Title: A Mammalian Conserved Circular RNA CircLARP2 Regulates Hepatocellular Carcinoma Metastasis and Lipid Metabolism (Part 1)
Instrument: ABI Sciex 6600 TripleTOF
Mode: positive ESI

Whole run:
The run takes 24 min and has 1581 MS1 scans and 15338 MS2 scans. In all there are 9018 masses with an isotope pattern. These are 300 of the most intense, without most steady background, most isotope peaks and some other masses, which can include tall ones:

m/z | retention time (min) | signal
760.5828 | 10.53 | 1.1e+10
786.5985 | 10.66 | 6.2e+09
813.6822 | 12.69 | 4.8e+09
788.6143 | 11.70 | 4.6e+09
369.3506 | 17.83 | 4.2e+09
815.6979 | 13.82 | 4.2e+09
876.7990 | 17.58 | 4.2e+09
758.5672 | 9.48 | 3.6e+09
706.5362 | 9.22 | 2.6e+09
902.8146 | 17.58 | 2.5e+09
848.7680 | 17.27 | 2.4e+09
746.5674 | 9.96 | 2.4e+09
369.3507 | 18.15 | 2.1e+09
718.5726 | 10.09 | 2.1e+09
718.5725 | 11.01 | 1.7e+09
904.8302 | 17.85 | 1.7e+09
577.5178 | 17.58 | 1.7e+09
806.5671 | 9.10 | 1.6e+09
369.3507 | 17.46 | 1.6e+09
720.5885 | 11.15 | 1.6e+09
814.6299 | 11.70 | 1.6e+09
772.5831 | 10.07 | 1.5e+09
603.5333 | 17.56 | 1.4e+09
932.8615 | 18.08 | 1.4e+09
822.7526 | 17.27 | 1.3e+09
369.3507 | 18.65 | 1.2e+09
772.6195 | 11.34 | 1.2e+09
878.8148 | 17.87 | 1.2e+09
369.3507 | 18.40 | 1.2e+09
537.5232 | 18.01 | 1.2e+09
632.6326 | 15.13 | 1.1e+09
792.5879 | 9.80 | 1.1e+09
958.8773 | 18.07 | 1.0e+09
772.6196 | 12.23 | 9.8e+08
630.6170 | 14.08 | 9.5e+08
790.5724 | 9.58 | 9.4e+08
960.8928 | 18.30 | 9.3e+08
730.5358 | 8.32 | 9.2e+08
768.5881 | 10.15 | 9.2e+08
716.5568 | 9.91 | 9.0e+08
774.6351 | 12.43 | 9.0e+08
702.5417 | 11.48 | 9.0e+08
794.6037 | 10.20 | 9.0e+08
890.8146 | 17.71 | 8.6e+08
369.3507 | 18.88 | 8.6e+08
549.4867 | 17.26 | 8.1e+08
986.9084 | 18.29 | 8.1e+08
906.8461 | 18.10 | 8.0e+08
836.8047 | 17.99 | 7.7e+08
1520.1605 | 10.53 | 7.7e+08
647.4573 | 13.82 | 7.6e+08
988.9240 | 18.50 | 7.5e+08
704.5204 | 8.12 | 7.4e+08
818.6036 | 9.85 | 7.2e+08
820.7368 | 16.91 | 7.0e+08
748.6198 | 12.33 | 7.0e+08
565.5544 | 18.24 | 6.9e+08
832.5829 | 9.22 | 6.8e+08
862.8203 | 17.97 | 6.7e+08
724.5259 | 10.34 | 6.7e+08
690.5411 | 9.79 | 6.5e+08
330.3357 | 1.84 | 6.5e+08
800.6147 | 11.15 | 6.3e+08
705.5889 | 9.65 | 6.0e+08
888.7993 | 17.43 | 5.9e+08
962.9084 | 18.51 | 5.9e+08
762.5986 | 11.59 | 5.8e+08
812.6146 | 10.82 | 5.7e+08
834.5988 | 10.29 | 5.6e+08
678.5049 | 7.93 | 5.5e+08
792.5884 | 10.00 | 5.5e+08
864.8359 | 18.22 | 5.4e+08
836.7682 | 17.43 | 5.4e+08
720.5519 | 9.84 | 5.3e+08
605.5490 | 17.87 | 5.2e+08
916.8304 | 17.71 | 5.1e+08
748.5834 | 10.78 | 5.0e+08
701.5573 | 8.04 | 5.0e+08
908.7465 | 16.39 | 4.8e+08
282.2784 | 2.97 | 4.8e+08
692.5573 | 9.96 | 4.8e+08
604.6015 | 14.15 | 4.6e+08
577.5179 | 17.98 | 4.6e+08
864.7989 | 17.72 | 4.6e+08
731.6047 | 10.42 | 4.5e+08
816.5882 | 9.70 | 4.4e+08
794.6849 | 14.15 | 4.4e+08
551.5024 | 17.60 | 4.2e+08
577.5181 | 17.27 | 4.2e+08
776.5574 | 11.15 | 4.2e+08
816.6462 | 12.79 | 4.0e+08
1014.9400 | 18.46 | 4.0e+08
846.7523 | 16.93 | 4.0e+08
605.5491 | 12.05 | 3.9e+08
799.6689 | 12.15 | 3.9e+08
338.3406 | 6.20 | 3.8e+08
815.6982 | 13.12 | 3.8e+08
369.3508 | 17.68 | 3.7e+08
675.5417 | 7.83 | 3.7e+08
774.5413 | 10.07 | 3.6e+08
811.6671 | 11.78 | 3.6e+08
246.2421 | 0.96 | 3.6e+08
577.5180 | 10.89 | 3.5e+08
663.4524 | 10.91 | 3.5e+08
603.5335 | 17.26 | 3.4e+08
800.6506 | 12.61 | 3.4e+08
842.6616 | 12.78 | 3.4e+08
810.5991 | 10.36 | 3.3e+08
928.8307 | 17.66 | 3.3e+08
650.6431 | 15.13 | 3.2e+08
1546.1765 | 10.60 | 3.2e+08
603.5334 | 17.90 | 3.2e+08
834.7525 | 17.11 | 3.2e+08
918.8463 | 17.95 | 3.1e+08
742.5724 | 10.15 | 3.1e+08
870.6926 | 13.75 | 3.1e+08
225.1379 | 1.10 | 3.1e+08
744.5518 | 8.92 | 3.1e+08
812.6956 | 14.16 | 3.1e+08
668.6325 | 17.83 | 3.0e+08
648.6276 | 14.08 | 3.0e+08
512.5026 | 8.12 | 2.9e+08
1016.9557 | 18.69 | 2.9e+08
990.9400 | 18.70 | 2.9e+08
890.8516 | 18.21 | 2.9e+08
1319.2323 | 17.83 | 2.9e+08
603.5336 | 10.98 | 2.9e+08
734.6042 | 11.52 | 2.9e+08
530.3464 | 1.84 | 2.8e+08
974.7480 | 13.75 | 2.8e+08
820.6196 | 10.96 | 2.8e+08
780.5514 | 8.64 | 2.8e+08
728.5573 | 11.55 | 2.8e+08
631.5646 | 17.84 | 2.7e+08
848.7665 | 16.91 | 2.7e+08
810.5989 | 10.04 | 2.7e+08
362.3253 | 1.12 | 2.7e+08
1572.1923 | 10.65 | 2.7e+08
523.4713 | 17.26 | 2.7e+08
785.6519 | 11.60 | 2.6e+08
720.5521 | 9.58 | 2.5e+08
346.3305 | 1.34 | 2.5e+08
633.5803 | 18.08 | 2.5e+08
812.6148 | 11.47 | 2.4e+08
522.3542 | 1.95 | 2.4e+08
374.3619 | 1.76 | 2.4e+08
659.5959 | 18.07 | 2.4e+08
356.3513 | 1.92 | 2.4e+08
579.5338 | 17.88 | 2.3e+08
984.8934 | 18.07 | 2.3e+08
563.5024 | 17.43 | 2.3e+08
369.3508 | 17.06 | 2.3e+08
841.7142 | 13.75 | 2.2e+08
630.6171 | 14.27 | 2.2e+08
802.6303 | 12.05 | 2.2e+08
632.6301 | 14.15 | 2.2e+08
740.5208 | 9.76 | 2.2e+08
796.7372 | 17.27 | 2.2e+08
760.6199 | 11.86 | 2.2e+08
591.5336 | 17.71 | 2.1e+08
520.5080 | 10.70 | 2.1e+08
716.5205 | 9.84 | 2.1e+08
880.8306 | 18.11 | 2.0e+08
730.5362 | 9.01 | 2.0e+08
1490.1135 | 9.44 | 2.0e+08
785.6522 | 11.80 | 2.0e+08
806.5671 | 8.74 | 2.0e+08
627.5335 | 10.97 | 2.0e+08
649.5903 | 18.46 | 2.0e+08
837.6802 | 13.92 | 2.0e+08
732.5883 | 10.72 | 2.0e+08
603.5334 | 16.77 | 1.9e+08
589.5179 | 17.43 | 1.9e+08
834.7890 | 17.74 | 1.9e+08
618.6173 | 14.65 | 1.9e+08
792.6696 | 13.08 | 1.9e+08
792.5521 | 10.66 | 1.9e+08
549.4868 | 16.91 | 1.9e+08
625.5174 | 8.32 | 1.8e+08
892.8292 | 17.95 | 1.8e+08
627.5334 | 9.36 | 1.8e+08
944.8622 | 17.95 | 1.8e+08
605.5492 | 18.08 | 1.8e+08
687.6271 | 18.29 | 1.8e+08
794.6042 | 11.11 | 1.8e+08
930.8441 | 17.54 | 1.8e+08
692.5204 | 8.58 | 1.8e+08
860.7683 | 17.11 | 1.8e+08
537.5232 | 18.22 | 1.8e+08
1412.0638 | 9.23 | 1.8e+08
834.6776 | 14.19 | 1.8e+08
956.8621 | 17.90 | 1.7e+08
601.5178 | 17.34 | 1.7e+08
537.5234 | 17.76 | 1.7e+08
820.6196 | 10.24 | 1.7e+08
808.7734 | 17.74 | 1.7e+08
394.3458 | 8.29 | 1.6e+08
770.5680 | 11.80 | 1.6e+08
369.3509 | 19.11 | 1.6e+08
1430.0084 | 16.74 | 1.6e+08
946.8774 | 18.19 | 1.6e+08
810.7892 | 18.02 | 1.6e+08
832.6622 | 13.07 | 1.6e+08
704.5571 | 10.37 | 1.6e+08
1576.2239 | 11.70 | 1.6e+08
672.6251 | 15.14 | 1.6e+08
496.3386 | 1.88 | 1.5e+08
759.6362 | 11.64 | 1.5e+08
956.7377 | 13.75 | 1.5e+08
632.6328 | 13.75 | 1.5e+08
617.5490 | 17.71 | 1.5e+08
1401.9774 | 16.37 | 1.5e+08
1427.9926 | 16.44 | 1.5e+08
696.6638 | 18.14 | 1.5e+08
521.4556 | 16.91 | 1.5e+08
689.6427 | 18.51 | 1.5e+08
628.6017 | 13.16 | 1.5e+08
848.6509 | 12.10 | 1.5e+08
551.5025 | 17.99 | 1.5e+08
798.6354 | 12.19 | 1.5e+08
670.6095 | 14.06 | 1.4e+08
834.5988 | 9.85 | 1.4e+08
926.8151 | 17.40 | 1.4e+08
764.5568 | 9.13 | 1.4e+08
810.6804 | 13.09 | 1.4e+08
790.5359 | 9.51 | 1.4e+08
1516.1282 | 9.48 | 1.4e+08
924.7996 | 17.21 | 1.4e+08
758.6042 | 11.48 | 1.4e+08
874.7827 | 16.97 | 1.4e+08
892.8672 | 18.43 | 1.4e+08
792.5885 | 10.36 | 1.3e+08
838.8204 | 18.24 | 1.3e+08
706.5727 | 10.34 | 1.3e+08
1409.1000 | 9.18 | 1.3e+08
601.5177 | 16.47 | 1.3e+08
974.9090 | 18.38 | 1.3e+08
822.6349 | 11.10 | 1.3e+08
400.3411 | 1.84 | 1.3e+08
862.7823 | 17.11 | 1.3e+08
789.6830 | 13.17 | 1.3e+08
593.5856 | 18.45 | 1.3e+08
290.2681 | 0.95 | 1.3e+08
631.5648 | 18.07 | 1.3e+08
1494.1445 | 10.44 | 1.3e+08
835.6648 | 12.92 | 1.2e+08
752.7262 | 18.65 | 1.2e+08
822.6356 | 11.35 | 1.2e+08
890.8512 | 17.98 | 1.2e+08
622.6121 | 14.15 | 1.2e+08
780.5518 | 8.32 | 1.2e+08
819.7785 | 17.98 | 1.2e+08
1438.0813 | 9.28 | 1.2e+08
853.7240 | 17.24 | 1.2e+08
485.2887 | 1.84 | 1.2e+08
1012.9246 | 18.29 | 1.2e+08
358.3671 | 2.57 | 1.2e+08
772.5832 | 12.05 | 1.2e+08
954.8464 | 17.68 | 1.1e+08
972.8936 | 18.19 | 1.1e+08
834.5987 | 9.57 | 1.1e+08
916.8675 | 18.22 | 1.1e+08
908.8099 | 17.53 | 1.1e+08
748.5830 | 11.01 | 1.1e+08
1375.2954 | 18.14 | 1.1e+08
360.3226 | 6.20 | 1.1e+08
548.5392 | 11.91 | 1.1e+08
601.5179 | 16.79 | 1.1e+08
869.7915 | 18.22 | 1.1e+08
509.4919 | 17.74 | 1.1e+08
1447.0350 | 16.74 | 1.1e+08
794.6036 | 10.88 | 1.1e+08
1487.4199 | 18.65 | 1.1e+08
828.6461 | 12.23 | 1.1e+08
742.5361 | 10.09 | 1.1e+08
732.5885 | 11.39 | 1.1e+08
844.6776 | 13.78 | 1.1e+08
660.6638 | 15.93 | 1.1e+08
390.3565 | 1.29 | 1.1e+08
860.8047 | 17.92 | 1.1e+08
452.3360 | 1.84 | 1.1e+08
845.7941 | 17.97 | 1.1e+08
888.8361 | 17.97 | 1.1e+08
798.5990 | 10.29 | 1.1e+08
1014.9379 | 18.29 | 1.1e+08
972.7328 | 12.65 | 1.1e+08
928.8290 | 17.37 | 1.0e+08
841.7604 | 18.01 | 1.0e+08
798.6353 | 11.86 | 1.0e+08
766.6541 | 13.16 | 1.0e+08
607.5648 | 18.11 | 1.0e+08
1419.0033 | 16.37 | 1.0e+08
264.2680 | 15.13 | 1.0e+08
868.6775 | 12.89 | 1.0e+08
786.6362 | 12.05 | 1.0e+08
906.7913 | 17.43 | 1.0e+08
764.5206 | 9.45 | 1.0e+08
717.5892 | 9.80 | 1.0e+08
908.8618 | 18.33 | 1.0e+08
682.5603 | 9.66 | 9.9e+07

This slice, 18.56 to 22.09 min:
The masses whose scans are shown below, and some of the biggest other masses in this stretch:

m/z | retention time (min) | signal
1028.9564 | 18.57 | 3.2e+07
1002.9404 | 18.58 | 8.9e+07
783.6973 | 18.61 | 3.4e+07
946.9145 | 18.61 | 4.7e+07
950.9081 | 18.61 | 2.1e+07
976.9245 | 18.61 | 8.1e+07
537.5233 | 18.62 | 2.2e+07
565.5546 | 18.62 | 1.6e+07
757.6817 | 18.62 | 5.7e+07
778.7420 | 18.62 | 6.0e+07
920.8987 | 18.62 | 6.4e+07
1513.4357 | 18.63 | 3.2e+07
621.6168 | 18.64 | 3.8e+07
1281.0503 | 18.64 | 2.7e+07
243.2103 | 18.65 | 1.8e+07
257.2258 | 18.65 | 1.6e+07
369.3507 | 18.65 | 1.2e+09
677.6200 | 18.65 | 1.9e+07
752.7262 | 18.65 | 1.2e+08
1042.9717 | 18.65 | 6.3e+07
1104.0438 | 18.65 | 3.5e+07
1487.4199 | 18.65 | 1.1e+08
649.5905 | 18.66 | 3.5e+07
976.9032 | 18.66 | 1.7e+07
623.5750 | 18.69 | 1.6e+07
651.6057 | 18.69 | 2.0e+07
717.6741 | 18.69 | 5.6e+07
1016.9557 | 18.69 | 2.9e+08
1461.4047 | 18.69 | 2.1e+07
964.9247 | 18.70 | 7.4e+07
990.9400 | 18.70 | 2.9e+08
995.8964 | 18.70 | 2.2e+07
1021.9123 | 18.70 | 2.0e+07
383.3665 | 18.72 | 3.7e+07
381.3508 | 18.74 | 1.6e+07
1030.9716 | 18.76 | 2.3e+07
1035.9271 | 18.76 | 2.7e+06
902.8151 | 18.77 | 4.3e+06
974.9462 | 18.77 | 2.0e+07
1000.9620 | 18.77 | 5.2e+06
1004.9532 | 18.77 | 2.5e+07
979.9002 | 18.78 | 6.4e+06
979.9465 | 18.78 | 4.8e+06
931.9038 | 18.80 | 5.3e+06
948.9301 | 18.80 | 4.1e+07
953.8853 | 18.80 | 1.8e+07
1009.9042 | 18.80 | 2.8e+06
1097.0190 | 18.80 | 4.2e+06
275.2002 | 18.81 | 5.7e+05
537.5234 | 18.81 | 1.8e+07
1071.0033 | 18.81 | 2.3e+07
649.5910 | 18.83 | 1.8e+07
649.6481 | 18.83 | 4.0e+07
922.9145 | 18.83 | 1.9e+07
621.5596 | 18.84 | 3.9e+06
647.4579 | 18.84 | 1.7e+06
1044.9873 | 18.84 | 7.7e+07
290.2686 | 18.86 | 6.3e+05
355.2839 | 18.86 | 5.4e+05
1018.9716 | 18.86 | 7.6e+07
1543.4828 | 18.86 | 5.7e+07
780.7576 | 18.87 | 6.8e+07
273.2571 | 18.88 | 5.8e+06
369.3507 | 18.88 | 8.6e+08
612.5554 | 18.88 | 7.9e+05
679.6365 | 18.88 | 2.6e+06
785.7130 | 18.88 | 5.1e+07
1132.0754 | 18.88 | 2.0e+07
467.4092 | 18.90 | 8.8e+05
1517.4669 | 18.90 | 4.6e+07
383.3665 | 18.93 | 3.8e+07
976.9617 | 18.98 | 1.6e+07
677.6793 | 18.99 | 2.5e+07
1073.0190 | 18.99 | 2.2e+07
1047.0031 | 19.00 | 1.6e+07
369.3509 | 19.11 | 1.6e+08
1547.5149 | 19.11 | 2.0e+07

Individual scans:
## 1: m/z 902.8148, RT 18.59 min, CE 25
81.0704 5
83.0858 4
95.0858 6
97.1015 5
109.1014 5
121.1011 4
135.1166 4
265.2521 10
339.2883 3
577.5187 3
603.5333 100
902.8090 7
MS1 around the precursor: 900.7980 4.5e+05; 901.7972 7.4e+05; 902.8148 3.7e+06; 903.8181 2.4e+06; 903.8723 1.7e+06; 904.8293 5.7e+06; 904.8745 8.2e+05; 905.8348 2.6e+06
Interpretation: triacylglycerol; TG 54:3; C57H104O6; [M+NH4]+.
Peaks: 902.8090 precursor; 603.5333 C39H71O4+; 265.2521 C18H33O+; 135.1166 C10H15+; 109.1014 C8H13+; 97.1015 C7H13+; 95.0858 C7H11+; 83.0858 C6H11+; 81.0704 C6H9+

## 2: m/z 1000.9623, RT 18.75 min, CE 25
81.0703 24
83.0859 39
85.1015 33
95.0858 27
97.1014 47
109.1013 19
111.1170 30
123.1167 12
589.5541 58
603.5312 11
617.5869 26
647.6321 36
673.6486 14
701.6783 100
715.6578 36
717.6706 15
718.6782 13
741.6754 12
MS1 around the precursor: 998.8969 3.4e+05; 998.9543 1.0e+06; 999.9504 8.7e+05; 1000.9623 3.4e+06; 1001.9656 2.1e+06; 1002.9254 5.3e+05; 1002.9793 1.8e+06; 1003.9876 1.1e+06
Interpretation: Best ion formula, uncertain: C65H126NO5+. This ion alone may not settle the call. Estimated probability 0.61.
Peaks: 673.6486 C45H85O3+; 617.5869 C41H77O3+; 589.5541 C39H73O3+; 123.1167 C9H15+; 111.1170 C8H15+; 109.1013 C8H13+; 97.1014 C7H13+; 95.0858 C7H11+; 85.1015 C6H13+; 83.0859 C6H11+; 81.0703 C6H9+

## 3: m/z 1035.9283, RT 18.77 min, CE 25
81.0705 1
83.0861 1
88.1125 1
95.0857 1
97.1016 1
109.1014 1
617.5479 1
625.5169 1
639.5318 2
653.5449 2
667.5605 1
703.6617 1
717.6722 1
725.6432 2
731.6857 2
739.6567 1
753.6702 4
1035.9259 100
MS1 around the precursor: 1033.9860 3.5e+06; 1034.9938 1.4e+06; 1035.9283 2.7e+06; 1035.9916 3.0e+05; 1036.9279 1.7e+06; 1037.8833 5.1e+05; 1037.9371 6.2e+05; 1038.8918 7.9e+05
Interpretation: Composition C66H124NaO6+; not identified further. Estimated probability 0.97. Class: Glycerolipids. This ion alone may not settle the call.
Peaks: 1035.9259 precursor; 739.6567 C47H88NaO4+; 717.6722 C45H90NaO4+; 703.6617 C46H87O4+; 639.5318 C40H72NaO4+; 625.5169 C39H70NaO4+; 617.5479 C38H74NaO4+; 109.1014 C8H13+; 97.1016 C7H13+; 95.0857 C7H11+; 83.0861 C6H11+; 81.0705 C6H9+

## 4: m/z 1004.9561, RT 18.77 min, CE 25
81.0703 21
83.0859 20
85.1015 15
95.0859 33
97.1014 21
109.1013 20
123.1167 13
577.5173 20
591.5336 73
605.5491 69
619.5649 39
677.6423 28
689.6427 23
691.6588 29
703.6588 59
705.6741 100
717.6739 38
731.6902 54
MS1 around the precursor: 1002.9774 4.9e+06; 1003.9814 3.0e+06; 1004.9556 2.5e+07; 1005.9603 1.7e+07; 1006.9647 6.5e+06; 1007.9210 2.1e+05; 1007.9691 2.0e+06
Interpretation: Level 3: TG 61:1 | C64H122O6 | [M+NH4]+. Only the total of carbons and double bonds is known.
Peaks: 731.6902 C48H91O4+; 717.6739 C47H89O4+; 705.6741 C46H89O4+; 703.6588 C46H87O4+; 691.6588 C45H87O4+; 689.6427 C45H85O4+; 619.5649 C40H75O4+; 605.5491 C39H73O4+; 591.5336 C38H71O4+; 123.1167 C9H15+; 109.1013 C8H13+; 97.1014 C7H13+; 95.0859 C7H11+; 85.1015 C6H13+; 83.0859 C6H11+; 81.0703 C6H9+

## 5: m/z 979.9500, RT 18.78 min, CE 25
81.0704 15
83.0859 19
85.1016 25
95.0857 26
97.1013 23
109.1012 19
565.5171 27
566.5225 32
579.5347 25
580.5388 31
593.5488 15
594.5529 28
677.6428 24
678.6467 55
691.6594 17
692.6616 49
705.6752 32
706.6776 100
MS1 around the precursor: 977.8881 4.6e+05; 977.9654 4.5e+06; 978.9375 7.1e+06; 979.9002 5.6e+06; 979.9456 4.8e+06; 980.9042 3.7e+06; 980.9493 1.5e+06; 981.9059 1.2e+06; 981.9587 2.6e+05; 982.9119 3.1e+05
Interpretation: Fragments with one fitting formula: 109.1012 C8H13+, 97.1013 C7H13+, 95.0857 C7H11+, 85.1016 C6H13+, 83.0859 C6H11+, 81.0704 C6H9+. The spectrum may be mixed.

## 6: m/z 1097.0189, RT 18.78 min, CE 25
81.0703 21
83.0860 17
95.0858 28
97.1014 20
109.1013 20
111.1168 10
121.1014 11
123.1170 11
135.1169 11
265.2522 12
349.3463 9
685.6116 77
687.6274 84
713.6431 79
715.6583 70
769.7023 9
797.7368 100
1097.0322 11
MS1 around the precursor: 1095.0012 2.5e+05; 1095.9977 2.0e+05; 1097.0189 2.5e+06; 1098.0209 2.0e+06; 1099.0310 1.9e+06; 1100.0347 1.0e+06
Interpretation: Ion C71H134NO6+, likely [M+NH4]+ of C71H130O6; structure open. Estimated probability 0.89. Class: Glycerolipids.
Peaks: 1097.0322 precursor; 797.7368 C53H97O4+; 715.6583 C47H87O4+; 713.6431 C47H85O4+; 687.6274 C45H83O4+; 685.6116 C45H81O4+; 349.3463 C24H45O+; 265.2522 C18H33O+; 135.1169 C10H15+; 123.1170 C9H15+; 121.1014 C9H13+; 111.1168 C8H15+; 109.1013 C8H13+; 97.1014 C7H13+; 95.0858 C7H11+; 83.0860 C6H11+; 81.0703 C6H9+

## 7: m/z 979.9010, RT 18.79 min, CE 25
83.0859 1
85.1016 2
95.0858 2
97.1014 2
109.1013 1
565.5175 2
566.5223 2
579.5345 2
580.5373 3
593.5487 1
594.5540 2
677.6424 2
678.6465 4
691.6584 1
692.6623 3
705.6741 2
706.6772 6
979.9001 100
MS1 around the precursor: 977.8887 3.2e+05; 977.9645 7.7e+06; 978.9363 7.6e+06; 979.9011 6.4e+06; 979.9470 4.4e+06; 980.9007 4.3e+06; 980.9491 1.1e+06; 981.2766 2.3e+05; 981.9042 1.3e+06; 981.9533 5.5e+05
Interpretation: Best ion formula, uncertain: C63H120NaO5+. This ion alone may not settle the call. Estimated probability 0.76.
Peaks: 979.9001 precursor; 677.6424 C42H86NaO4+; 593.5487 C36H74NaO4+; 565.5175 C34H70NaO4+; 109.1013 C8H13+; 97.1014 C7H13+; 95.0858 C7H11+; 85.1016 C6H13+; 83.0859 C6H11+

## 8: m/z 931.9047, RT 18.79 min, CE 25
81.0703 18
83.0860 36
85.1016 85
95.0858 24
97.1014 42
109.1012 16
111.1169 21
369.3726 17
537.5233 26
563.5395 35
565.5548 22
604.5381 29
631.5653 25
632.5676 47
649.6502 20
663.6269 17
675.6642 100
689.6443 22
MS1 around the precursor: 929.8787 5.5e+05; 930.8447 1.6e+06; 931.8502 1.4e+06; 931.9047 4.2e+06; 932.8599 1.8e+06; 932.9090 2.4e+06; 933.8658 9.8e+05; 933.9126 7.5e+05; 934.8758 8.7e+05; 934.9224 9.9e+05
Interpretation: Best ion formula, uncertain: C61H119O5+. Estimated probability 0.51.
Peaks: 689.6443 C45H85O4+; 675.6642 C45H87O3+; 649.6502 C43H85O3+; 565.5548 C37H73O3+; 563.5395 C37H71O3+; 537.5233 C35H69O3+; 369.3726 C24H49O2+; 111.1169 C8H15+; 109.1012 C8H13+; 97.1014 C7H13+; 95.0858 C7H11+; 85.1016 C6H13+; 83.0860 C6H11+; 81.0703 C6H9+

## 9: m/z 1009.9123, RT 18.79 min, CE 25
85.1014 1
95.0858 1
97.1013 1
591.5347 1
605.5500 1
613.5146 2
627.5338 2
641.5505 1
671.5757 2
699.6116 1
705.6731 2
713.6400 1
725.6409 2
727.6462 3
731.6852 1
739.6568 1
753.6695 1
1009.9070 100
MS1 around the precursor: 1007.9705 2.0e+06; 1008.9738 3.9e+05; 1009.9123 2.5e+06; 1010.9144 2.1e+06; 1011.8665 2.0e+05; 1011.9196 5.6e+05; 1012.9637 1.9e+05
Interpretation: Fragments with one fitting formula: 97.1013 C7H13+, 95.0858 C7H11+, 85.1014 C6H13+.

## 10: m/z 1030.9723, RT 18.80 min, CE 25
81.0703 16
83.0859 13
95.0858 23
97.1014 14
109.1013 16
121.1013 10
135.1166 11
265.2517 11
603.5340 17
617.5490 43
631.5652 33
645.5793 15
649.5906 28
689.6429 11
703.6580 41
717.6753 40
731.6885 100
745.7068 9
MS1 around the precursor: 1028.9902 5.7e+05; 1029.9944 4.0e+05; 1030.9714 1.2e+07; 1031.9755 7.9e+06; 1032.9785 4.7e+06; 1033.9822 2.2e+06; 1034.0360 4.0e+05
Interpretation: Composition C66H128NO6+; not identified further. Estimated probability 0.99. Class: Glycerolipids.
Peaks: 745.7068 C49H93O4+; 717.6753 C47H89O4+; 689.6429 C45H85O4+; 631.5652 C41H75O4+; 617.5490 C40H73O4+; 603.5340 C39H71O4+; 135.1166 C10H15+; 121.1013 C9H13+; 109.1013 C8H13+; 97.1014 C7H13+; 95.0858 C7H11+; 83.0859 C6H11+; 81.0703 C6H9+

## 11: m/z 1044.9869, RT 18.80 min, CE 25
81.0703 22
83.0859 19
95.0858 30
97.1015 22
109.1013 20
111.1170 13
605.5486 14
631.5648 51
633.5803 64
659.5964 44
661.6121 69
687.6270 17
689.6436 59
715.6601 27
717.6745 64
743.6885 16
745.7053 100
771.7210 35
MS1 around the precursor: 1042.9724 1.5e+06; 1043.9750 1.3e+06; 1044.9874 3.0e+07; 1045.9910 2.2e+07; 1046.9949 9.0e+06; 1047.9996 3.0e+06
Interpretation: Best ion formula, uncertain: C67H130NO6+.
Peaks: 771.7210 C51H95O4+; 745.7053 C49H93O4+; 717.6745 C47H89O4+; 715.6601 C47H87O4+; 689.6436 C45H85O4+; 687.6270 C45H83O4+; 661.6121 C43H81O4+; 659.5964 C43H79O4+; 633.5803 C41H77O4+; 631.5648 C41H75O4+; 111.1170 C8H15+; 109.1013 C8H13+; 97.1015 C7H13+; 95.0858 C7H11+; 83.0859 C6H11+; 81.0703 C6H9+

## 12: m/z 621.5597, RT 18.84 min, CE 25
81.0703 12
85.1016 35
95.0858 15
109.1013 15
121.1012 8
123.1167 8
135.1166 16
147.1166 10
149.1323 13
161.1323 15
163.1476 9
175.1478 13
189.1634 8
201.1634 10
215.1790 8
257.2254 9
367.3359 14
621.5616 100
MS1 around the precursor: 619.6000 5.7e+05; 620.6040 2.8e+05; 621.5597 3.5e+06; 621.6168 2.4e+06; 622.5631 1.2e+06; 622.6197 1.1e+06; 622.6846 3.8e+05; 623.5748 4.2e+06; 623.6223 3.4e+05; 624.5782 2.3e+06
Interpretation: The ion is best explained as C43H73O2+.
Peaks: 621.5616 precursor; 367.3359 C27H43+; 215.1790 C16H23+; 201.1634 C15H21+; 189.1634 C14H21+; 175.1478 C13H19+; 163.1476 C12H19+; 161.1323 C12H17+; 149.1323 C11H17+; 147.1166 C11H15+; 135.1166 C10H15+; 123.1167 C9H15+; 121.1012 C9H13+; 109.1013 C8H13+; 95.0858 C7H11+; 85.1016 C6H13+; 81.0703 C6H9+

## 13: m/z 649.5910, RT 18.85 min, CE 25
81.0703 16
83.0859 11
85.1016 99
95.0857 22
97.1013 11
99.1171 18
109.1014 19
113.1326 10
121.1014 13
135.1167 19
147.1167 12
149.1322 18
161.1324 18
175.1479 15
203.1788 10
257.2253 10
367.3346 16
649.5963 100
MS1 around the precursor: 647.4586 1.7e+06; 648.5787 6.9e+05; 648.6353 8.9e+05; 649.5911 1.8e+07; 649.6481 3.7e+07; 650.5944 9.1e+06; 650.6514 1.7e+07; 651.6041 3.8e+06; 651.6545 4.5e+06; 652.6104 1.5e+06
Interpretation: Best ion formula, uncertain: C45H77O2+. Estimated probability 0.89. The spectrum may be mixed.
Peaks: 649.5963 precursor; 203.1788 C15H23+; 175.1479 C13H19+; 161.1324 C12H17+; 149.1322 C11H17+; 147.1167 C11H15+; 135.1167 C10H15+; 121.1014 C9H13+; 113.1326 C8H17+; 109.1014 C8H13+; 99.1171 C7H15+; 97.1013 C7H13+; 95.0857 C7H11+; 85.1016 C6H13+; 83.0859 C6H11+; 81.0703 C6H9+

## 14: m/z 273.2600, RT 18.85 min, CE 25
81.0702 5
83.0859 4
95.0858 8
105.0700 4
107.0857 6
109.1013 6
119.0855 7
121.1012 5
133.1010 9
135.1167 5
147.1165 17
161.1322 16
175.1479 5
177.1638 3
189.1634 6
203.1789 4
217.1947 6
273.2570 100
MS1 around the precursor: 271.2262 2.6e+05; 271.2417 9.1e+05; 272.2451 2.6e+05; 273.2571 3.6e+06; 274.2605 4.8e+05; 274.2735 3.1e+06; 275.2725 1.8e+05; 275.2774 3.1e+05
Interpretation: Fragments with one fitting formula: 83.0859 C6H11+, 81.0702 C6H9+.

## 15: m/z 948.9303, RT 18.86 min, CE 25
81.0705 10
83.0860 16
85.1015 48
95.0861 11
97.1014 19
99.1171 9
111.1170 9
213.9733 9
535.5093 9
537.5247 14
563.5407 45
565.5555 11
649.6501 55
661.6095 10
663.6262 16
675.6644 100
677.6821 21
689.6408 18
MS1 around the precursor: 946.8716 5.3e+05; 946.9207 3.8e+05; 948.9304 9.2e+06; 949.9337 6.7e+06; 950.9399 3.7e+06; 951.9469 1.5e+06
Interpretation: Comes out with scan 8, and together they fit one molecule, C61H118O5, as [M+H]+ there and [M+NH4]+ here. The ion is then C61H122NO5+.
Peaks: 677.6821 C45H89O3+; 675.6644 C45H87O3+; 649.6501 C43H85O3+; 565.5555 C37H73O3+; 563.5407 C37H71O3+; 537.5247 C35H69O3+; 535.5093 C35H67O3+; 111.1170 C8H15+; 99.1171 C7H15+; 97.1014 C7H13+; 95.0861 C7H11+; 85.1015 C6H13+; 83.0860 C6H11+; 81.0705 C6H9+

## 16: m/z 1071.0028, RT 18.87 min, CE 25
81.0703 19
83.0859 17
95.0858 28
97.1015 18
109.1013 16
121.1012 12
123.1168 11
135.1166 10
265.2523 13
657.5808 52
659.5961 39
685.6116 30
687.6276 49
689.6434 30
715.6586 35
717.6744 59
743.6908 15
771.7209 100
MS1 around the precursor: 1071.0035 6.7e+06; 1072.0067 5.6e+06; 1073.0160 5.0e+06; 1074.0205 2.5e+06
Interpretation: Ion C69H132NO6+, likely [M+NH4]+ of C69H128O6; structure open. Estimated probability 0.96. Class: Glycerolipids.
Peaks: 771.7209 C51H95O4+; 743.6908 C49H91O4+; 717.6744 C47H89O4+; 715.6586 C47H87O4+; 689.6434 C45H85O4+; 687.6276 C45H83O4+; 685.6116 C45H81O4+; 659.5961 C43H79O4+; 657.5808 C43H77O4+; 265.2523 C18H33O+; 135.1166 C10H15+; 123.1168 C9H15+; 121.1012 C9H13+; 109.1013 C8H13+; 97.1015 C7H13+; 95.0858 C7H11+; 83.0859 C6H11+; 81.0703 C6H9+

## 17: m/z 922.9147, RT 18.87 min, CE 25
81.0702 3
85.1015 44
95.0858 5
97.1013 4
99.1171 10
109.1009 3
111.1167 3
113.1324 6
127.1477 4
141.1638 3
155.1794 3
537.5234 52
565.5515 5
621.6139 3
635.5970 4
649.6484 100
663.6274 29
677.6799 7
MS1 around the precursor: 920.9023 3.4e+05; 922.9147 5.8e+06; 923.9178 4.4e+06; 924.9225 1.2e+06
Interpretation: Fragments with one fitting formula: 113.1324 C8H17+, 99.1171 C7H15+, 95.0858 C7H11+, 85.1015 C6H13+. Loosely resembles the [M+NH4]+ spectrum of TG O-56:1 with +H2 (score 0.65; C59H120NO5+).

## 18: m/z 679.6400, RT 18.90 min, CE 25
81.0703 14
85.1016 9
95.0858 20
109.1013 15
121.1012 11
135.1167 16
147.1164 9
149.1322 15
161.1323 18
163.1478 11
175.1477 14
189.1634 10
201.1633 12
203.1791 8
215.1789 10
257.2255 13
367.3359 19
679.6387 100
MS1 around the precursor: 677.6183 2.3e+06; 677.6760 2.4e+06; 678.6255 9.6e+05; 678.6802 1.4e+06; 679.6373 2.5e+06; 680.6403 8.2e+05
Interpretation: Fragments with one fitting formula: 163.1478 C12H19+, 161.1323 C12H17+, 149.1322 C11H17+, 135.1167 C10H15+, 121.1012 C9H13+, 109.1013 C8H13+, 95.0858 C7H11+, 85.1016 C6H13+, 81.0703 C6H9+.

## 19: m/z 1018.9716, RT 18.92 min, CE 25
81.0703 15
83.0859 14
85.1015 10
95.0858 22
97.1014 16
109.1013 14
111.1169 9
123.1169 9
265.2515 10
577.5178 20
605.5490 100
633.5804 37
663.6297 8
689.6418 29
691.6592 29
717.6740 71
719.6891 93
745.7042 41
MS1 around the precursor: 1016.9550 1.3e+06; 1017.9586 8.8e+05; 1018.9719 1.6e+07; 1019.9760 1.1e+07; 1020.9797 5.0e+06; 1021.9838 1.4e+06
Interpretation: Level 3: TG 62:1 | C65H124O6 | [M+NH4]+. Sum composition; the individual chains are not resolved.
Peaks: 717.6740 C47H89O4+; 691.6592 C45H87O4+; 663.6297 C43H83O4+; 633.5804 C41H77O4+; 605.5490 C39H73O4+; 577.5178 C37H69O4+; 123.1169 C9H15+; 111.1169 C8H15+; 109.1013 C8H13+; 97.1014 C7H13+; 95.0858 C7H11+; 85.1015 C6H13+; 83.0859 C6H11+; 81.0703 C6H9+

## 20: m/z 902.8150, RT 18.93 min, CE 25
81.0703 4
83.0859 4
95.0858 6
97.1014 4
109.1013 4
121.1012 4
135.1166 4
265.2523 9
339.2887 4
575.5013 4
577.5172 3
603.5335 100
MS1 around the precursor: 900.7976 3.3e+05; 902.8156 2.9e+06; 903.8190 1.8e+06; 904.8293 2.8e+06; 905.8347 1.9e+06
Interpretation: [M+NH4]+ of TG 54:3, C57H104O6 (rule-based lipid annotation).
Peaks: 603.5335 C39H71O4+; 265.2523 C18H33O+; 109.1013 C8H13+; 95.0858 C7H11+; 83.0859 C6H11+; 81.0703 C6H9+

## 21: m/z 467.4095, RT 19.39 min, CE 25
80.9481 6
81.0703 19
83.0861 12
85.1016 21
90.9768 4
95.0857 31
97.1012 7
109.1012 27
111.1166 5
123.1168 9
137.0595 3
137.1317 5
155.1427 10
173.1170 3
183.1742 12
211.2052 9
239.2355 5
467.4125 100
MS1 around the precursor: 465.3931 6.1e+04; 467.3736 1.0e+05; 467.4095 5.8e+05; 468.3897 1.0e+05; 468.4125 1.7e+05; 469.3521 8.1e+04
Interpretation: Best ion formula, uncertain: C29H55O4+. Estimated probability 0.56.
Peaks: 467.4125 precursor; 211.2052 C14H27O+; 183.1742 C12H23O+; 173.1170 C9H17O3+; 155.1427 C10H19O+; 137.1317 C10H17+; 137.0595 C8H9O2+; 123.1168 C9H15+; 111.1166 C8H15+; 109.1012 C8H13+; 97.1012 C7H13+; 95.0857 C7H11+; 85.1016 C6H13+; 83.0861 C6H11+; 81.0703 C6H9+

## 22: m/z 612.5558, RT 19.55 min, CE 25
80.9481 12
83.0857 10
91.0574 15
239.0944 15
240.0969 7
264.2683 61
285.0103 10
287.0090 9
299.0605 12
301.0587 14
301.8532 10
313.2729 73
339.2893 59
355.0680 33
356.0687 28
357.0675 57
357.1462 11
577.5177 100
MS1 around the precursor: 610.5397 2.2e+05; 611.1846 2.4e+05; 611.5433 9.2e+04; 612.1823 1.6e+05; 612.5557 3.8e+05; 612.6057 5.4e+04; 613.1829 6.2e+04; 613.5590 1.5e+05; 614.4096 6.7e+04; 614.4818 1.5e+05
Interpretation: Composition C37H74NO5+; not identified further.

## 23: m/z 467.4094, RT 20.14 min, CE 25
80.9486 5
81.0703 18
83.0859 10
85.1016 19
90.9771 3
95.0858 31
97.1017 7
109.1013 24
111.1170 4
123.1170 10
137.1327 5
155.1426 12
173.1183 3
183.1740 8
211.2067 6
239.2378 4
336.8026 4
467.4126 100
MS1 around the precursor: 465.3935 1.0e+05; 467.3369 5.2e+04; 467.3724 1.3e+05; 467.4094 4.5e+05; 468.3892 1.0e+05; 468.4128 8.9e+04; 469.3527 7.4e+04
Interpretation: Best ion formula, uncertain: C29H55O4+. Estimated probability 0.56.
Peaks: 467.4126 precursor; 239.2378 C16H31O+; 211.2067 C14H27O+; 183.1740 C12H23O+; 173.1183 C9H17O3+; 155.1426 C10H19O+; 137.1327 C10H17+; 123.1170 C9H15+; 111.1170 C8H15+; 109.1013 C8H13+; 97.1017 C7H13+; 95.0858 C7H11+; 85.1016 C6H13+; 83.0859 C6H11+; 81.0703 C6H9+

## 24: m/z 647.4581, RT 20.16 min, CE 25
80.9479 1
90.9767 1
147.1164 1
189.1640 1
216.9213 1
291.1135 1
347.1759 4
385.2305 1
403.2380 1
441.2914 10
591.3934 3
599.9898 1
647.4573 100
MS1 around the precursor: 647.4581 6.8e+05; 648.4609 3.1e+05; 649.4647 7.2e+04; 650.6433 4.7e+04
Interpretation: Tentatively Irgafos 168, CC(C)(C)c1ccc(OP(Oc2ccc(C(C)(C)C)cc2C(C)(C)C)Oc2ccc(C(C)(C)C)cc2C(C)(C)C)c(C(C)(C)C)c1 (C42H63O3P, [M+H]+). Estimated probability 0.59. Class: Benzene and substituted derivatives.
Chance of each structure for C42H63O3P [M+H]+: Irgafos 168, CC(C)(C)c1ccc(OP(Oc2ccc(C(C)(C)C)cc2C(C)(C)C)Oc2ccc(C(C)(C)C)cc2C(C)(C)C)c(C(C)(C)C)c1: 0.59; tris(3,5-ditert-butylphenyl) phosphite, CC(C)(C)c1cc(OP(Oc2cc(C(C)(C)C)cc(C(C)(C)C)c2)Oc2cc(C(C)(C)C)cc(C(C)(C)C)c2)cc(C(C)(C)C)c1: 0.04; not listed: 0.37
Peaks: 647.4573 precursor; 189.1640 C14H21+; 147.1164 C11H15+

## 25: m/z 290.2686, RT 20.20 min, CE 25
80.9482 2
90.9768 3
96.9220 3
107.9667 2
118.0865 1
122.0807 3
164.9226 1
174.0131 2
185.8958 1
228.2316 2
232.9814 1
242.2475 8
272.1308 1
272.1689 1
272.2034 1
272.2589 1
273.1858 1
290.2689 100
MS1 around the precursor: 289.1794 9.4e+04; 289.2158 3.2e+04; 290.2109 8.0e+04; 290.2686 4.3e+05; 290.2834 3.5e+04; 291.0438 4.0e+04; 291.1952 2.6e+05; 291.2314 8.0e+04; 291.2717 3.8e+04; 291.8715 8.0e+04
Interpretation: Best ion formula, uncertain: C16H36NO3+.

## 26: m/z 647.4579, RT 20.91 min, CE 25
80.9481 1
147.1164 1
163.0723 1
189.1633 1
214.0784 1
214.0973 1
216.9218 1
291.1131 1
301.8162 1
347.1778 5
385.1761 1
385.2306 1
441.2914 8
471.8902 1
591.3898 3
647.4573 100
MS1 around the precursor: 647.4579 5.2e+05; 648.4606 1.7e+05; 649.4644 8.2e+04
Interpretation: Tentatively Irgafos 168, CC(C)(C)c1ccc(OP(Oc2ccc(C(C)(C)C)cc2C(C)(C)C)Oc2ccc(C(C)(C)C)cc2C(C)(C)C)c(C(C)(C)C)c1 or a related isomer (C42H63O3P, [M+H]+). Estimated probability 0.52. Class: Benzene and substituted derivatives.
Chance of each structure for C42H63O3P [M+H]+: Irgafos 168, CC(C)(C)c1ccc(OP(Oc2ccc(C(C)(C)C)cc2C(C)(C)C)Oc2ccc(C(C)(C)C)cc2C(C)(C)C)c(C(C)(C)C)c1: 0.39; tris(3,5-ditert-butylphenyl) phosphite, CC(C)(C)c1cc(OP(Oc2cc(C(C)(C)C)cc(C(C)(C)C)c2)Oc2cc(C(C)(C)C)cc(C(C)(C)C)c2)cc(C(C)(C)C)c1: 0.07; not listed: 0.54
Peaks: 647.4573 precursor; 347.1778 C20H28O3P+; 214.0784 C17H10+•; 189.1633 C14H21+; 147.1164 C11H15+

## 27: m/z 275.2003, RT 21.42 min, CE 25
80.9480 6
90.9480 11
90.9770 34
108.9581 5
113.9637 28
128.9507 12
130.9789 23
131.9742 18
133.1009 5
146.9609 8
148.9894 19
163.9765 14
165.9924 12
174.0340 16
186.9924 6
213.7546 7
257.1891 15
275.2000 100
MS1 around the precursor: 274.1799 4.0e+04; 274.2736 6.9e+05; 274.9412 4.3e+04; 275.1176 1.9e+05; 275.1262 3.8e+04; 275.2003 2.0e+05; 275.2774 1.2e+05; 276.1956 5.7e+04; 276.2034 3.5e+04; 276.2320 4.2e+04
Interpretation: Composition C18H27O2+; not identified further. This scan alone may not settle the call. The spectrum may be mixed.

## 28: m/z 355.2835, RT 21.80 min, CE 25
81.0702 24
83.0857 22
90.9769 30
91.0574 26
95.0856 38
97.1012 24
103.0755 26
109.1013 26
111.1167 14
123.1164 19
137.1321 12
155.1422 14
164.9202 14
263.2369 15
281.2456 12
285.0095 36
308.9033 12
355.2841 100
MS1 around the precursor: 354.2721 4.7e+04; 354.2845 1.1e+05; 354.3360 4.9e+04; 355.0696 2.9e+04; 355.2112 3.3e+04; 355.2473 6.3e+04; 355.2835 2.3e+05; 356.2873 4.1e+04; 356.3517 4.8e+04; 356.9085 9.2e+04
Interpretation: Best ion formula, uncertain: C21H39O4+. The call may need more than this one scan. Estimated probability 0.69.
Peaks: 355.2841 precursor; 263.2369 C18H31O+ (loss of C3H8O3); 137.1321 C10H17+; 123.1164 C9H15+; 111.1167 C8H15+; 109.1013 C8H13+; 103.0755 C5H11O2+; 97.1012 C7H13+; 95.0856 C7H11+; 83.0857 C6H11+; 81.0702 C6H9+

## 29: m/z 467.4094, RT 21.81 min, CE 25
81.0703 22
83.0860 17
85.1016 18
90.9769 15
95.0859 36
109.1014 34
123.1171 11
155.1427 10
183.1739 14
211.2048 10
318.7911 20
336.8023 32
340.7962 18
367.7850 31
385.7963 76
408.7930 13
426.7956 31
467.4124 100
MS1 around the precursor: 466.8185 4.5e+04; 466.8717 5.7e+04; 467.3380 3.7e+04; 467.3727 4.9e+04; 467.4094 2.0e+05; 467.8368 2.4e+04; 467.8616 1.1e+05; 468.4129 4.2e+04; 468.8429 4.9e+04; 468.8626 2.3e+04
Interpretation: Fragments with one fitting formula: 123.1171 C9H15+, 109.1014 C8H13+, 95.0859 C7H11+, 85.1016 C6H13+, 83.0860 C6H11+, 81.0703 C6H9+. The spectrum may be mixed.

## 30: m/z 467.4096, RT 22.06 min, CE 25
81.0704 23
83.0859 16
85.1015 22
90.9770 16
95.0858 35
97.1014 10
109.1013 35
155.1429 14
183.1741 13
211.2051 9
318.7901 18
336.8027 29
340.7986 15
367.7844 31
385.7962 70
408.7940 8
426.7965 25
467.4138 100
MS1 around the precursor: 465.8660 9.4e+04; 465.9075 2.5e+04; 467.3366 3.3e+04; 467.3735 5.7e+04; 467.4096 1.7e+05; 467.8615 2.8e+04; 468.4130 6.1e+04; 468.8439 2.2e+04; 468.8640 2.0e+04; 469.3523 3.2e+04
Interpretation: Fragments with one fitting formula: 155.1429 C10H19O+, 109.1013 C8H13+, 97.1014 C7H13+, 95.0858 C7H11+, 85.1015 C6H13+, 83.0859 C6H11+, 81.0704 C6H9+.

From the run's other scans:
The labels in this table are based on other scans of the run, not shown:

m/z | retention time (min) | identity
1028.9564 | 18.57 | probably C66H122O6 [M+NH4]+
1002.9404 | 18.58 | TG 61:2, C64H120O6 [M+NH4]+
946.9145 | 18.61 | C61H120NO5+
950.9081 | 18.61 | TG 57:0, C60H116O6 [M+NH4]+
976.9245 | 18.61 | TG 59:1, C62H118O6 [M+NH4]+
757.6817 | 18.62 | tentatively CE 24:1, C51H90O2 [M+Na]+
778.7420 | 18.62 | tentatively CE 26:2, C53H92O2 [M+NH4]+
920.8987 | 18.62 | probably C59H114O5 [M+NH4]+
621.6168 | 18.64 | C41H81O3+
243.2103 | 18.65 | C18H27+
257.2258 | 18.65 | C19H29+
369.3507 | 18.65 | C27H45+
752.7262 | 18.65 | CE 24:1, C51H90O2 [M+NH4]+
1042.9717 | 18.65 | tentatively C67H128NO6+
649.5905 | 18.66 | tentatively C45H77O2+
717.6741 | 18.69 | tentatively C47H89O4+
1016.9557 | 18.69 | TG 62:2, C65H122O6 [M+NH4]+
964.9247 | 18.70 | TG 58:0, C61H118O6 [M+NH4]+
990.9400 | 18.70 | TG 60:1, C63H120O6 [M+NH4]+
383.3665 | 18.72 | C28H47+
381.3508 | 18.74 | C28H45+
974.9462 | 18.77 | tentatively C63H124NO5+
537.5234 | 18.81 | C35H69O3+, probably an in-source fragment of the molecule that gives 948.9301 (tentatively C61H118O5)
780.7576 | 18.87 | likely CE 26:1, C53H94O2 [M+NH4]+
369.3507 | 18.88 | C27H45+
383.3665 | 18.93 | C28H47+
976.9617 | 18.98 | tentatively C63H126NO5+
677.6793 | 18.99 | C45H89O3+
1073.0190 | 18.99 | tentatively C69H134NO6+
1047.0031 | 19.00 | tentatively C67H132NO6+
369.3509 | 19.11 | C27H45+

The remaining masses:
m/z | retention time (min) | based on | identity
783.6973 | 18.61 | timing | probably [M+Na]+ of the molecule that gives 778.7420 (tentatively CE 26:2)
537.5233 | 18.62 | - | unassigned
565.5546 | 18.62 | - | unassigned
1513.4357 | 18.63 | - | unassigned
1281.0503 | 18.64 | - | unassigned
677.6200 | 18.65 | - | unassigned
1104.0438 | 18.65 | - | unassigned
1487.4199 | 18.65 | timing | probably [2M+NH4]+ of the molecule that gives 752.7262 (CE 24:1)
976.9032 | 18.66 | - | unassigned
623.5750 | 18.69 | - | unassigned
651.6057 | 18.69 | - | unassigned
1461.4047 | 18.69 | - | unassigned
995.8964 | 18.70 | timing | probably [M+Na]+ of the molecule that gives 990.9400 (TG 60:1)
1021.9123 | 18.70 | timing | probably [M+Na]+ of the molecule that gives 1016.9557 (TG 62:2)
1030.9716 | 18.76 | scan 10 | C66H128NO6+
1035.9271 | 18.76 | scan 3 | probably C66H124NaO6+
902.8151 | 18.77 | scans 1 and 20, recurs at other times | TG 54:3, C57H104O6 [M+NH4]+ (perhaps background, or a peak's tail)
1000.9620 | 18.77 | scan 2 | tentatively C65H126NO5+
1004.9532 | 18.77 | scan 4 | TG 61:1, C64H122O6 [M+NH4]+
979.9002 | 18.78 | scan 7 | tentatively C63H120NaO5+
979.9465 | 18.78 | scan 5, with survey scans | probably an isotope peak of 978.9388
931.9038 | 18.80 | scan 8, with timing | probably [M+H]+ of the molecule that gives 948.9301 (tentatively C61H118O5)
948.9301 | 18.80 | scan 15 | tentatively C61H122NO5+, which with 931.9038, 953.8853 and 537.5234 fits [M+NH4]+ of C61H118O5
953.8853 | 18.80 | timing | probably [M+Na]+ of the molecule that gives 948.9301 (tentatively C61H118O5)
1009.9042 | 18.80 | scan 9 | unassigned
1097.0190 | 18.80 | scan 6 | probably C71H130O6 [M+NH4]+
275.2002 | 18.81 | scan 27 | probably C18H27O2+ (the spectrum may be mixed)
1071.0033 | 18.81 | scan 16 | probably C69H128O6 [M+NH4]+
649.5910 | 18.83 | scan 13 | tentatively C45H77O2+ (the spectrum may be mixed)
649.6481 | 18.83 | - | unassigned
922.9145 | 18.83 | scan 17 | unassigned
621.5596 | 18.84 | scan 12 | C43H73O2+
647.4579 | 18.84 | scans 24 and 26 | tentatively Irgafos 168, C42H63O3P [M+H]+, usually a lab contaminant
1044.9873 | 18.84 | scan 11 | tentatively C67H130NO6+
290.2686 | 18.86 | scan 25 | tentatively C16H36NO3+
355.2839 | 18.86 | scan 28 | tentatively C21H39O4+
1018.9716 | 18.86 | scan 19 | TG 62:1, C65H124O6 [M+NH4]+
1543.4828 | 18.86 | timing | probably [2M+NH4]+ of the molecule that gives 780.7576 (likely CE 26:1)
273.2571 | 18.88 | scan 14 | unassigned
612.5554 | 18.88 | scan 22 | probably C37H74NO5+
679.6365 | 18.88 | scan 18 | unassigned
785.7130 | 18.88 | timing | probably [M+Na]+ of the molecule that gives 780.7576 (likely CE 26:1)
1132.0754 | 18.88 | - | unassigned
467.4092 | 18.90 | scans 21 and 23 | tentatively C29H55O4+
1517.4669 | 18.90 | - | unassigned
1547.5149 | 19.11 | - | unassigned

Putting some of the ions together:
- At 18.62 min, 2 masses probably come from one molecule, tentatively CE 26:2 (C53H92O2): 778.7420 [M+NH4]+ and 783.6973 [M+Na]+.
- At 18.65 min, 2 masses probably come from one molecule, CE 24:1 (C51H90O2): 752.7262 [M+NH4]+ and 1487.4199 [2M+NH4]+.
- At 18.69 min, 2 masses probably come from one molecule, TG 62:2 (C65H122O6): 1016.9557 [M+NH4]+ and 1021.9123 [M+Na]+.
- At 18.70 min, 2 masses probably come from one molecule, TG 60:1 (C63H120O6): 990.9400 [M+NH4]+ and 995.8964 [M+Na]+.
- At 18.80 min, 4 masses probably come from one molecule, C61H118O5: 948.9301 [M+NH4]+, 931.9038 [M+H]+, 953.8853 [M+Na]+ and 537.5234 fragment.
- At 18.87 min, 3 masses probably come from one molecule, likely CE 26:1 (C53H94O2): 780.7576 [M+NH4]+, 785.7130 [M+Na]+ and 1543.4828 [2M+NH4]+.